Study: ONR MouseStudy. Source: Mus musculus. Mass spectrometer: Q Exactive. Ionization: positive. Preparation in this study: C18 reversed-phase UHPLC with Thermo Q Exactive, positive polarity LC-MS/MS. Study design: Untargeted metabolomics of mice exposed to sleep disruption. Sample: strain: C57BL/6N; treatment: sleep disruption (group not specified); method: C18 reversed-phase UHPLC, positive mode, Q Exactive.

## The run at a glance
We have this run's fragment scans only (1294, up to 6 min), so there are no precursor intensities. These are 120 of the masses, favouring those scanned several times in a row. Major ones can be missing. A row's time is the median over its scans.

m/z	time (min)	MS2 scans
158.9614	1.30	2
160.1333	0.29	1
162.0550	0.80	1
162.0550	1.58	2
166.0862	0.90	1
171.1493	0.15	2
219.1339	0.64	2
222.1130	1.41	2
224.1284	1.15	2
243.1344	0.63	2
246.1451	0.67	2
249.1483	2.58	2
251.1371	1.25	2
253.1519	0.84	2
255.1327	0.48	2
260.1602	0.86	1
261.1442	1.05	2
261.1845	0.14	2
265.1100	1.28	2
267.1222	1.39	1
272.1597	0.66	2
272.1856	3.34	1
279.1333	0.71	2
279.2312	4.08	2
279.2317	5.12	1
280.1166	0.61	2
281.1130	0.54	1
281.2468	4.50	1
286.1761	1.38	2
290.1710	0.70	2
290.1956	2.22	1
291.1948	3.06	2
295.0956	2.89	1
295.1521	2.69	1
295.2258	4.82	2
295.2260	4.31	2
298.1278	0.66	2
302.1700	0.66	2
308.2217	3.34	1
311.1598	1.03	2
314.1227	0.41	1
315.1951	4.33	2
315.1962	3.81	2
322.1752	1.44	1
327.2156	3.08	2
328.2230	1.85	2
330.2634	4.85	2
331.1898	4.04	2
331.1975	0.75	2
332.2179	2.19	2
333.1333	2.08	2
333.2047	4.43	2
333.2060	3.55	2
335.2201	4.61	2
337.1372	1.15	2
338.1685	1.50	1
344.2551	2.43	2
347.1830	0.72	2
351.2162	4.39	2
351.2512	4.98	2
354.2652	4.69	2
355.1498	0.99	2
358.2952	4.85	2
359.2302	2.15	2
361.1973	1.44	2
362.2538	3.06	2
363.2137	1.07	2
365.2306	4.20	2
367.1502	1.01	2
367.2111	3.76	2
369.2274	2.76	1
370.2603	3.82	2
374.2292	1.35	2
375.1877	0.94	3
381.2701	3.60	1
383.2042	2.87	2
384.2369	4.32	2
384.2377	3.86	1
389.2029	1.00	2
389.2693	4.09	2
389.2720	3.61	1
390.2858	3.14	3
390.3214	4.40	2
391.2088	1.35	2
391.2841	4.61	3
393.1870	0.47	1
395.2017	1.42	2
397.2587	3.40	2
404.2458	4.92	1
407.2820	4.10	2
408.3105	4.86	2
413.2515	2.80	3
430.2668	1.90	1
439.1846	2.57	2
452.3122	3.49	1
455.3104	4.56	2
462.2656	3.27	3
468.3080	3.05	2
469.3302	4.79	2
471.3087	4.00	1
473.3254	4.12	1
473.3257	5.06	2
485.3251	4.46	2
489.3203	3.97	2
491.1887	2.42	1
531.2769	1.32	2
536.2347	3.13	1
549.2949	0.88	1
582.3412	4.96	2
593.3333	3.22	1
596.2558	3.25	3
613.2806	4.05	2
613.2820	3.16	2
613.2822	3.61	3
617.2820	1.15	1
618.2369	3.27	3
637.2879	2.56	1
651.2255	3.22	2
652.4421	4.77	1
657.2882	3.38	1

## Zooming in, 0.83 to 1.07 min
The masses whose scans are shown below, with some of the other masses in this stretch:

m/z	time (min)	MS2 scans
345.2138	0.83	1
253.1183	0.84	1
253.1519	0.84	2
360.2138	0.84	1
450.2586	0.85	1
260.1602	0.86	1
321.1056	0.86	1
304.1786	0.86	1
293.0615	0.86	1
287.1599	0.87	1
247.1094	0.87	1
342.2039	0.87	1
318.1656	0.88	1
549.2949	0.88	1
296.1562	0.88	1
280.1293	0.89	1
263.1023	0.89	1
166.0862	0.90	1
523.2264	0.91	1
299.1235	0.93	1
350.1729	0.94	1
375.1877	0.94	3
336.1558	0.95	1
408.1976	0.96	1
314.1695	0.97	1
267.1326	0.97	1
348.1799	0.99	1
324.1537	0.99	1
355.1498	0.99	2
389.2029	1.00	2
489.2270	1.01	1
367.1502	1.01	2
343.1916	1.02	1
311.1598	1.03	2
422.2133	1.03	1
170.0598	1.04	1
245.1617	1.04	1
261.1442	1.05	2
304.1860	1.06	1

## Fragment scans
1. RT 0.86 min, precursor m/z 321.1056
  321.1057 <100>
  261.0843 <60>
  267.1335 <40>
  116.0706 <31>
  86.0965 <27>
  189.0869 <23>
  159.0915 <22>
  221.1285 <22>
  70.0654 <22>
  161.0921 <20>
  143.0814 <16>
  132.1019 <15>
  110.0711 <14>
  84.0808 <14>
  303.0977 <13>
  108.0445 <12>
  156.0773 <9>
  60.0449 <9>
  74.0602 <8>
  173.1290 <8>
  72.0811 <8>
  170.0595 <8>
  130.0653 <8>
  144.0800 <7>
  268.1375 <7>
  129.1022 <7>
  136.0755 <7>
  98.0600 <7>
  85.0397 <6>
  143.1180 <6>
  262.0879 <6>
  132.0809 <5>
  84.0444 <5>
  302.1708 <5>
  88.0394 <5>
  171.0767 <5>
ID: Neutral losses: C2H4O2 to 261.0843. Ion formula probably C13H18N2NaO6+. This ion alone may not settle the call.

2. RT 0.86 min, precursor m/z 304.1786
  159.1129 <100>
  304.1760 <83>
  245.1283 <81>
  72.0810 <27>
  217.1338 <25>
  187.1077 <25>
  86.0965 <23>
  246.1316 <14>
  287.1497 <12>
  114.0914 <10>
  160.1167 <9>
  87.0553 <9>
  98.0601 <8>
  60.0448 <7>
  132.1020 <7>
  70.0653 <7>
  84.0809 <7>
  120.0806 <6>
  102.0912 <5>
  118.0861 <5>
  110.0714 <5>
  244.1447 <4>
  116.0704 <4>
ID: Ion formula probably C15H22N5O2+. A better scan would help confirm this.
Candidates for C15H21N5O2 [M+H]+, with the chance of each: N=C(N)NCCCC1NC(=O)C(Cc2ccccc2)NC1=O 0.47; not listed 0.53

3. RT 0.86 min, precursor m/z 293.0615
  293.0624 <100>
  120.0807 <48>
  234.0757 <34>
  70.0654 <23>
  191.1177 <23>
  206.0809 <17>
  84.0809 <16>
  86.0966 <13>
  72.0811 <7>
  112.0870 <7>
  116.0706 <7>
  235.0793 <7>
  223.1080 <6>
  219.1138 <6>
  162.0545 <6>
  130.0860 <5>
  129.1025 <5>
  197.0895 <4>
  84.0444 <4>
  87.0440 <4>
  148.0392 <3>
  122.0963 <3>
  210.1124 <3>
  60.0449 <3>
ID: Small ions: 86.0966 C5H12N+, 84.0809 C5H10N+, 84.0444 C4H6NO+, 72.0811 C4H10N+, 70.0654 C4H8N+. Formula: undetermined. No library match.

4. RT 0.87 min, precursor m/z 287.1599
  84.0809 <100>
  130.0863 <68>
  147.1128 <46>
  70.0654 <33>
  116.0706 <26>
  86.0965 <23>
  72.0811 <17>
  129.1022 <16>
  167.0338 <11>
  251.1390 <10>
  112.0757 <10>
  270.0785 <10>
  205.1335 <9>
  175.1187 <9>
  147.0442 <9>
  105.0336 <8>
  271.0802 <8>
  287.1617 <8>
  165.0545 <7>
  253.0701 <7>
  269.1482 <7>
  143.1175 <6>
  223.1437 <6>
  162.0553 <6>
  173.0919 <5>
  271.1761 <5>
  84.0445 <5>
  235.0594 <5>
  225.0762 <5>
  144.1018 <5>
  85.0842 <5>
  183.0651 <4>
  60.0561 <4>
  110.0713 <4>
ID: Neutral losses: C8H13NO5 to 84.0809. Ion C13H23N2O5+, likely [M+H]+ of C13H22N2O5; structure open. Likely class: Carboxylic acids and derivatives.

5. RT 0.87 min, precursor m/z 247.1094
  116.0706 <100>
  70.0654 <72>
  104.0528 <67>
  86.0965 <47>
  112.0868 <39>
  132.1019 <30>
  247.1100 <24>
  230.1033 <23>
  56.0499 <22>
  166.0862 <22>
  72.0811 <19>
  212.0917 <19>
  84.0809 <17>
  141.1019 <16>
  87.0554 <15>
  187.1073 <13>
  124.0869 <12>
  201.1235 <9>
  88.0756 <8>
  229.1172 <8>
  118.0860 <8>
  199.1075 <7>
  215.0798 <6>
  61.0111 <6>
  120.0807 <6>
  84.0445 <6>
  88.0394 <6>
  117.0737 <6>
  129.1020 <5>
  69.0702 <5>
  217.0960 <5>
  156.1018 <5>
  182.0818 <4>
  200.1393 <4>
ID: Tentatively Methionylproline, CSCCC(N)C(=O)N1CCCC1C(=O)O or a related isomer (C10H18N2O3S, [M+H]+). Likely class: Carboxylic acids and derivatives.

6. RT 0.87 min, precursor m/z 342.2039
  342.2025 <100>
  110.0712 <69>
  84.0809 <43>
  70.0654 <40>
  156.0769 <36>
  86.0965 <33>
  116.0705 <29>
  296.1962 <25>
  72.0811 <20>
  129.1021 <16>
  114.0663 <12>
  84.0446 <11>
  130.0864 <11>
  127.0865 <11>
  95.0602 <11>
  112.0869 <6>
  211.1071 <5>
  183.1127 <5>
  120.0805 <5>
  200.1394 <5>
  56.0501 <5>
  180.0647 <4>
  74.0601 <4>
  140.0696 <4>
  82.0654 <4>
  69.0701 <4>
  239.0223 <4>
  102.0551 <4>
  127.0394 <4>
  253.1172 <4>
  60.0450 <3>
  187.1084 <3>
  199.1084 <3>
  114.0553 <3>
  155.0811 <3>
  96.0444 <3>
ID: Ion C16H28N3O5+, likely [M+H]+ of C16H27N3O5; structure open. Likely class: Carboxylic acids and derivatives. A better scan would help confirm this.
Candidates for C16H27N3O5 [M+H]+, with the chance of each: CCC(C)C(NC(=O)C1CC(O)CN1C(=O)C1CCCN1)C(=O)O (in silico) 0.07; CC(C)CC(NC(=O)C1CC(O)CN1C(=O)C1CCCN1)C(=O)O (in silico) 0.04; not listed 0.89

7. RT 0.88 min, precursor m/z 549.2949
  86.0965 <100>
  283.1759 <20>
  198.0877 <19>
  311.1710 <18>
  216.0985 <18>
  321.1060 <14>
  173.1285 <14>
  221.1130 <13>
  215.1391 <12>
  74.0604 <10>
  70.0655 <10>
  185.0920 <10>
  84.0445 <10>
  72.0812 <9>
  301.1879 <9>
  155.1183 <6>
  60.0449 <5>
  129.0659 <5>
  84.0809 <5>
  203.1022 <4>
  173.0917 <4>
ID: Small ions: 86.0965 C5H12N+, 84.0445 C4H6NO+, 74.0604 C3H8NO+, 72.0812 C4H10N+, 70.0655 C4H8N+. Formula: undetermined. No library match.

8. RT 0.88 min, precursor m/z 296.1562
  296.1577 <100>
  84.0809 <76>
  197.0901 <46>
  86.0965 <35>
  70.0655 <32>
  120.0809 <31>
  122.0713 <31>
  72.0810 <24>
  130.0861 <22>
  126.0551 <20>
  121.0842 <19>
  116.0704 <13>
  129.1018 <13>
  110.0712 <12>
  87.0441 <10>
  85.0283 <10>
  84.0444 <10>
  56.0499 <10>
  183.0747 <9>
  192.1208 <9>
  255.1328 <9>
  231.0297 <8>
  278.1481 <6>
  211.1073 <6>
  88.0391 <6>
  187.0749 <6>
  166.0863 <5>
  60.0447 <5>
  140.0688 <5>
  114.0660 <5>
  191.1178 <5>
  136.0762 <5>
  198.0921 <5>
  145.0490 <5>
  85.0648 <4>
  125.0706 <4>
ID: Ion C12H23N3NaO4+, likely [M+Na]+ of C12H23N3O4; structure open.

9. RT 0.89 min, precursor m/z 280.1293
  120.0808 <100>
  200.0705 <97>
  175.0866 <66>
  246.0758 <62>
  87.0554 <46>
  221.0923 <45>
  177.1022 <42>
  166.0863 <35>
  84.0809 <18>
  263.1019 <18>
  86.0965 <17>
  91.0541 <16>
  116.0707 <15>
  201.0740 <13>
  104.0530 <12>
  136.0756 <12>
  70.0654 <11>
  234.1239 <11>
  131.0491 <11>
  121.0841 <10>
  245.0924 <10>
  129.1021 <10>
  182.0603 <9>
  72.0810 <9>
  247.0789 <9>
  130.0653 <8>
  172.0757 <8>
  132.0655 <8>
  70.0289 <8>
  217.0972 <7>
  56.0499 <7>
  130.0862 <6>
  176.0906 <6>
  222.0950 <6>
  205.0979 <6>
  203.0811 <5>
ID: Level 2: asparaginyl-phenylalanine | C13H17N3O4 | [M+H]+ | NC(=O)CC(N)C(=O)NC(Cc1ccccc1)C(=O)O. Compound class: Organic acids and derivatives / Carboxylic acids and derivatives.

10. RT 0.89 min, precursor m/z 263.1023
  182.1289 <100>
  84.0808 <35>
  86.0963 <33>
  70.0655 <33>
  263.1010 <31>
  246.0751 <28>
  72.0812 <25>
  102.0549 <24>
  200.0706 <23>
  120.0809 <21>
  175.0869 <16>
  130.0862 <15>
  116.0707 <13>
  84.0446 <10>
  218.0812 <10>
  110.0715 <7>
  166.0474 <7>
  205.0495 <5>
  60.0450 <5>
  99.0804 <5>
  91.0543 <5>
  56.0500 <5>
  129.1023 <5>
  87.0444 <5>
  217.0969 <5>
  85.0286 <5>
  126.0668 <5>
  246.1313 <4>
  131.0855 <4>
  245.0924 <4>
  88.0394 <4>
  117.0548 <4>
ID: Elutes with scan 9, and together they fit one molecule, C13H17N3O4, as [M+H]+ there and [M+H-NH3]+ here. So this ion is probably C13H15N2O4+.

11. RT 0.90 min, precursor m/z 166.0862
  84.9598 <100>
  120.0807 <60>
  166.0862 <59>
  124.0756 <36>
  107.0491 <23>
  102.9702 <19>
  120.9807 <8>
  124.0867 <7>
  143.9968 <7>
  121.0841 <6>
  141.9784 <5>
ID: Neutral losses: C2H2O to 124.0756, CH2O2 to 120.0807. The ion is C9H12NO2+. May be an in-source fragment.

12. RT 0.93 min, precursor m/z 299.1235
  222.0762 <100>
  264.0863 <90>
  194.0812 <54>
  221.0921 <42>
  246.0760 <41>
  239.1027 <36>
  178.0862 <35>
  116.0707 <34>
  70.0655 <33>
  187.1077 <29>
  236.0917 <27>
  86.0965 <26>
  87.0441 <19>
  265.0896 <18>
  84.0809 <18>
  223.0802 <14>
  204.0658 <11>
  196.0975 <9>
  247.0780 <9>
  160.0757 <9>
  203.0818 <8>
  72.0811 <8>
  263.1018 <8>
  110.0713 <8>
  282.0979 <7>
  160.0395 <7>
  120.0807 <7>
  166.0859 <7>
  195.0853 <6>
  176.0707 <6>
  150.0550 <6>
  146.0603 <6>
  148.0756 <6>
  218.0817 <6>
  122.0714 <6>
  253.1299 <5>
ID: Neutral losses: H2O + NH3 to 264.0863, C2H4O2 to 239.1027. Assigned ions: 264.0863 C13H14NO5+, 246.0760 C13H12NO4+, 239.1027 C11H15N2O4+, 222.0762 C11H12NO4+, 221.0921 C11H13N2O3+, 194.0812 C10H12NO3+. Ion formula probably C13H19N2O6+.
Candidates for C13H15NO6 [M+NH4]+, with the chance of each: O=C(O)CCc1cc(O)c2n(c1=O)C(C(=O)O)CCC2 0.16; not listed 0.84

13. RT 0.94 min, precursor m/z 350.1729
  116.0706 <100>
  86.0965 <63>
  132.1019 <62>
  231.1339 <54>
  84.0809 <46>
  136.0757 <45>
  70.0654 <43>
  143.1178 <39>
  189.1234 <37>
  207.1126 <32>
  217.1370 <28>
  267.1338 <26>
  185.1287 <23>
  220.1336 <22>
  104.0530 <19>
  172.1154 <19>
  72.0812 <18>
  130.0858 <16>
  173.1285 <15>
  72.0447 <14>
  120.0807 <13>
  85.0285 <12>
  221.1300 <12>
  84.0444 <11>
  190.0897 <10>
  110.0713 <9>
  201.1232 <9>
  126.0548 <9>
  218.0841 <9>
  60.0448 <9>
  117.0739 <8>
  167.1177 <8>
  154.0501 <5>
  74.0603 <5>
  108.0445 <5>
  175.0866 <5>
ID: Neutral losses: C5H7NO3 to 221.1300. Ion formula probably C17H24N3O5+. A better scan would help confirm this.
Candidates for C17H23N3O5 [M+H]+, with the chance of each: Ala-Tyr-Pro, CC(N)C(=O)NC(Cc1ccc(O)cc1)C(=O)N1CCCC1C(=O)O 0.07; Tyr-Ala-Pro, CC(NC(=O)C(N)Cc1ccc(O)cc1)C(=O)N1CCCC1C(=O)O 0.06; not listed 0.87

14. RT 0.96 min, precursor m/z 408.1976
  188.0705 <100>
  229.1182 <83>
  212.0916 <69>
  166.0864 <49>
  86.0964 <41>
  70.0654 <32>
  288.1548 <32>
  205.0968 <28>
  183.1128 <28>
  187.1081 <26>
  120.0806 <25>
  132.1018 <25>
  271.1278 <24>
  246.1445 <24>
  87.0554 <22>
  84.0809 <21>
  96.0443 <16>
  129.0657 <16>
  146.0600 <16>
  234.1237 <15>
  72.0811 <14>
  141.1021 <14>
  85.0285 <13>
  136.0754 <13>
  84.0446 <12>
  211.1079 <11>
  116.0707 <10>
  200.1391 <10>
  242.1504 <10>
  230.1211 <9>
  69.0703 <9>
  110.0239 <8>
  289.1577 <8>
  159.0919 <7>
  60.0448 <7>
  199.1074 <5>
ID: Neutral losses: C6H10O5 to 246.1445. Ion formula probably C16H30N3O9+. A better scan would help confirm this.

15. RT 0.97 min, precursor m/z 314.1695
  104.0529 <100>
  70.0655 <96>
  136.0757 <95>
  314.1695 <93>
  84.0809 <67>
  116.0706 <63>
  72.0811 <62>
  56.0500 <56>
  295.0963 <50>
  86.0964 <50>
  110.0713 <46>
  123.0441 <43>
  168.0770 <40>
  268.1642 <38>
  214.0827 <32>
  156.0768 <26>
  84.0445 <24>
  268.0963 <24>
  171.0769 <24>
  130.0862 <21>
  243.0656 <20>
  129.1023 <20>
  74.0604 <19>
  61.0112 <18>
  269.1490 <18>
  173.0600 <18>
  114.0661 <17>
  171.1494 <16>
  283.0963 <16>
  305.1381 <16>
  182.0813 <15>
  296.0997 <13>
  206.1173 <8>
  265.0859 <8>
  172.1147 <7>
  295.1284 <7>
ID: Neutral losses: CH3NO to 269.1490, CH2O2 to 268.1642. Small ions: 116.0706 C5H10NO2+, 84.0809 C5H10N+, 72.0811 C4H10N+, 70.0655 C4H8N+, 56.0500 C3H6N+. Formula: undetermined. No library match.

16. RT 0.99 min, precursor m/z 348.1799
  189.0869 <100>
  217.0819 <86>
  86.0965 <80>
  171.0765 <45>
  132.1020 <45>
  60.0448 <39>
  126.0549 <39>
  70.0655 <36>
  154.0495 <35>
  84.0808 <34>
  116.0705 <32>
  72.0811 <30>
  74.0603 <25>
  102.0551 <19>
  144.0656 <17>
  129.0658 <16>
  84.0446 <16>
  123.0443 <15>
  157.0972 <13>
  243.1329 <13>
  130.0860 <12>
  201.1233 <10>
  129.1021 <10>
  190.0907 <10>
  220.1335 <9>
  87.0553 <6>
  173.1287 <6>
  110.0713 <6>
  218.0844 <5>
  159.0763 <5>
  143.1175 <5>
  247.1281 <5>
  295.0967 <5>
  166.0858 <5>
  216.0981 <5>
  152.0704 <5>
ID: Small ions: 116.0705 C5H10NO2+, 86.0965 C5H12N+, 84.0808 C5H10N+, 70.0655 C4H8N+, 60.0448 C2H6NO+. Formula: undetermined. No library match.

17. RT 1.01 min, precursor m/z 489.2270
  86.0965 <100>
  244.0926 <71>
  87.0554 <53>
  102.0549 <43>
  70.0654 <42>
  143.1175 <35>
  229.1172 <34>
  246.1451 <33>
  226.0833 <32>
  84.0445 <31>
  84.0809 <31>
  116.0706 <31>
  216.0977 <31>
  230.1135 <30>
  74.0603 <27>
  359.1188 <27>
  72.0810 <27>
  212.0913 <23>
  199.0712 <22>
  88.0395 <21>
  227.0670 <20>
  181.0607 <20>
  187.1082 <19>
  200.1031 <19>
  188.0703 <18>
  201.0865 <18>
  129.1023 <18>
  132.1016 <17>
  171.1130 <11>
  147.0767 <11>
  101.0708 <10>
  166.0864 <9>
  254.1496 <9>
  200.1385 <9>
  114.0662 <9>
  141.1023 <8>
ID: Tentatively CCC(C)C(NC(=O)C(CC(N)=O)NC(=O)C(CCC(=O)O)NC(=O)C(N)CC(N)=O)C(=O)O or a related isomer (C19H32N6O9, [M+H]+). A better scan would help confirm this.
Candidates for C19H32N6O9 [M+H]+, with the chance of each: CCC(C)C(NC(=O)C(CC(N)=O)NC(=O)C(CCC(=O)O)NC(=O)C(N)CC(N)=O)C(=O)O 0.15; CC(C)CC(NC(=O)C(CC(N)=O)NC(=O)C(CCC(=O)O)NC(=O)C(N)CC(N)=O)C(=O)O (in silico) 0.04; not listed 0.81

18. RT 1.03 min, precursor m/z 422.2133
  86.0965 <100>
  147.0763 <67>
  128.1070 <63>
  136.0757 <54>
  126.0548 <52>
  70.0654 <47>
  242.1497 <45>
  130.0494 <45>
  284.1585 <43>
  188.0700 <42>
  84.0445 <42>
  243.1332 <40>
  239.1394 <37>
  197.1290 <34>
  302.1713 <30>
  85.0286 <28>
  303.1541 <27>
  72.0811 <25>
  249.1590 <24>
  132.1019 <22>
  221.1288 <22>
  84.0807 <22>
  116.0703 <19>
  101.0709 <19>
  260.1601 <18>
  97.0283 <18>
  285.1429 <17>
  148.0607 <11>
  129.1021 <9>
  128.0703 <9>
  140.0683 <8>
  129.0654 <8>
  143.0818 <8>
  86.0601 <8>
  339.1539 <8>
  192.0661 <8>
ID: Neutral losses: C6H10O5 to 260.1601, C6H12O6 to 242.1497. Peaks explained: 147.0763 C5H11N2O3+, 128.1070 C7H14NO+, 86.0965 C5H12N+. Ion C17H32N3O9+, likely [M+H]+ of C17H31N3O9; structure open.

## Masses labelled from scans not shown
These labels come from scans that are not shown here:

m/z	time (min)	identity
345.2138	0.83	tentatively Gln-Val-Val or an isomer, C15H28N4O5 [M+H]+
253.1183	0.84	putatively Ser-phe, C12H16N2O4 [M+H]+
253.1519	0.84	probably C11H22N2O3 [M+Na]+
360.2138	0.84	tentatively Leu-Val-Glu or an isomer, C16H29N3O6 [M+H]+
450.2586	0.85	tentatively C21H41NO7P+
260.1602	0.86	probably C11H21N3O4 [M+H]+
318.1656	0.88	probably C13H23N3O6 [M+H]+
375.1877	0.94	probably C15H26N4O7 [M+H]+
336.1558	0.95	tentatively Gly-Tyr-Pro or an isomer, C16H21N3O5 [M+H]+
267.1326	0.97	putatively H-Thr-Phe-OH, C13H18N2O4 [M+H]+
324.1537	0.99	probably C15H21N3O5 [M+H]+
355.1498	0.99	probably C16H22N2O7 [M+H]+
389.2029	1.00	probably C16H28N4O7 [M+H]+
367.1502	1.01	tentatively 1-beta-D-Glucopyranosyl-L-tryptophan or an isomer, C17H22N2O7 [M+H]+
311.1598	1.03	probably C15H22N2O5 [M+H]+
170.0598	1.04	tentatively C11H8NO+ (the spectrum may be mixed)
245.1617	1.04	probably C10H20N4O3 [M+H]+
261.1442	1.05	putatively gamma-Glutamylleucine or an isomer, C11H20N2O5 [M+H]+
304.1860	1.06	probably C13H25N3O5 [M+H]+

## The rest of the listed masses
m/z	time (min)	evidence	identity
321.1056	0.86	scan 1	tentatively C13H18N2NaO6+
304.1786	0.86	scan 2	tentatively C15H22N5O2+
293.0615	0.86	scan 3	unlabelled
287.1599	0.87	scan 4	probably C13H22N2O5 [M+H]+
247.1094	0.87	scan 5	tentatively Methionylproline or an isomer, C10H18N2O3S [M+H]+
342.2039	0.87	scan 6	probably C16H27N3O5 [M+H]+
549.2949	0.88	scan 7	unlabelled
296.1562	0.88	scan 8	probably C12H23N3O4 [M+Na]+
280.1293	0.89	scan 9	putatively asparaginyl-phenylalanine, C13H17N3O4 [M+H]+
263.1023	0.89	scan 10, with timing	probably [M+H-NH3]+ of the molecule that gives 280.1293 (putatively asparaginyl-phenylalanine)
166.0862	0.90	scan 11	probably C9H12NO2+
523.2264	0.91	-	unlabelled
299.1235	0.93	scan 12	tentatively C13H19N2O6+
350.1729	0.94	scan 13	tentatively C17H24N3O5+
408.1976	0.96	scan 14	tentatively C16H30N3O9+
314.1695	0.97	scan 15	unlabelled
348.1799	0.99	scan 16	unlabelled
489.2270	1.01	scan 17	tentatively CCC(C)C(NC(=O)C(CC(N)=O)NC(=O)C(CCC(=O)O)NC(=O)C(N)CC(N)=O)C(=O)O or an isomer, C19H32N6O9 [M+H]+
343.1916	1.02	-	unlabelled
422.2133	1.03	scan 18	probably C17H31N3O9 [M+H]+

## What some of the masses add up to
- At 0.89 min, 2 masses probably come from one molecule, putatively asparaginyl-phenylalanine (C13H17N3O4): 280.1293 [M+H]+ and 263.1023 [M+H-NH3]+.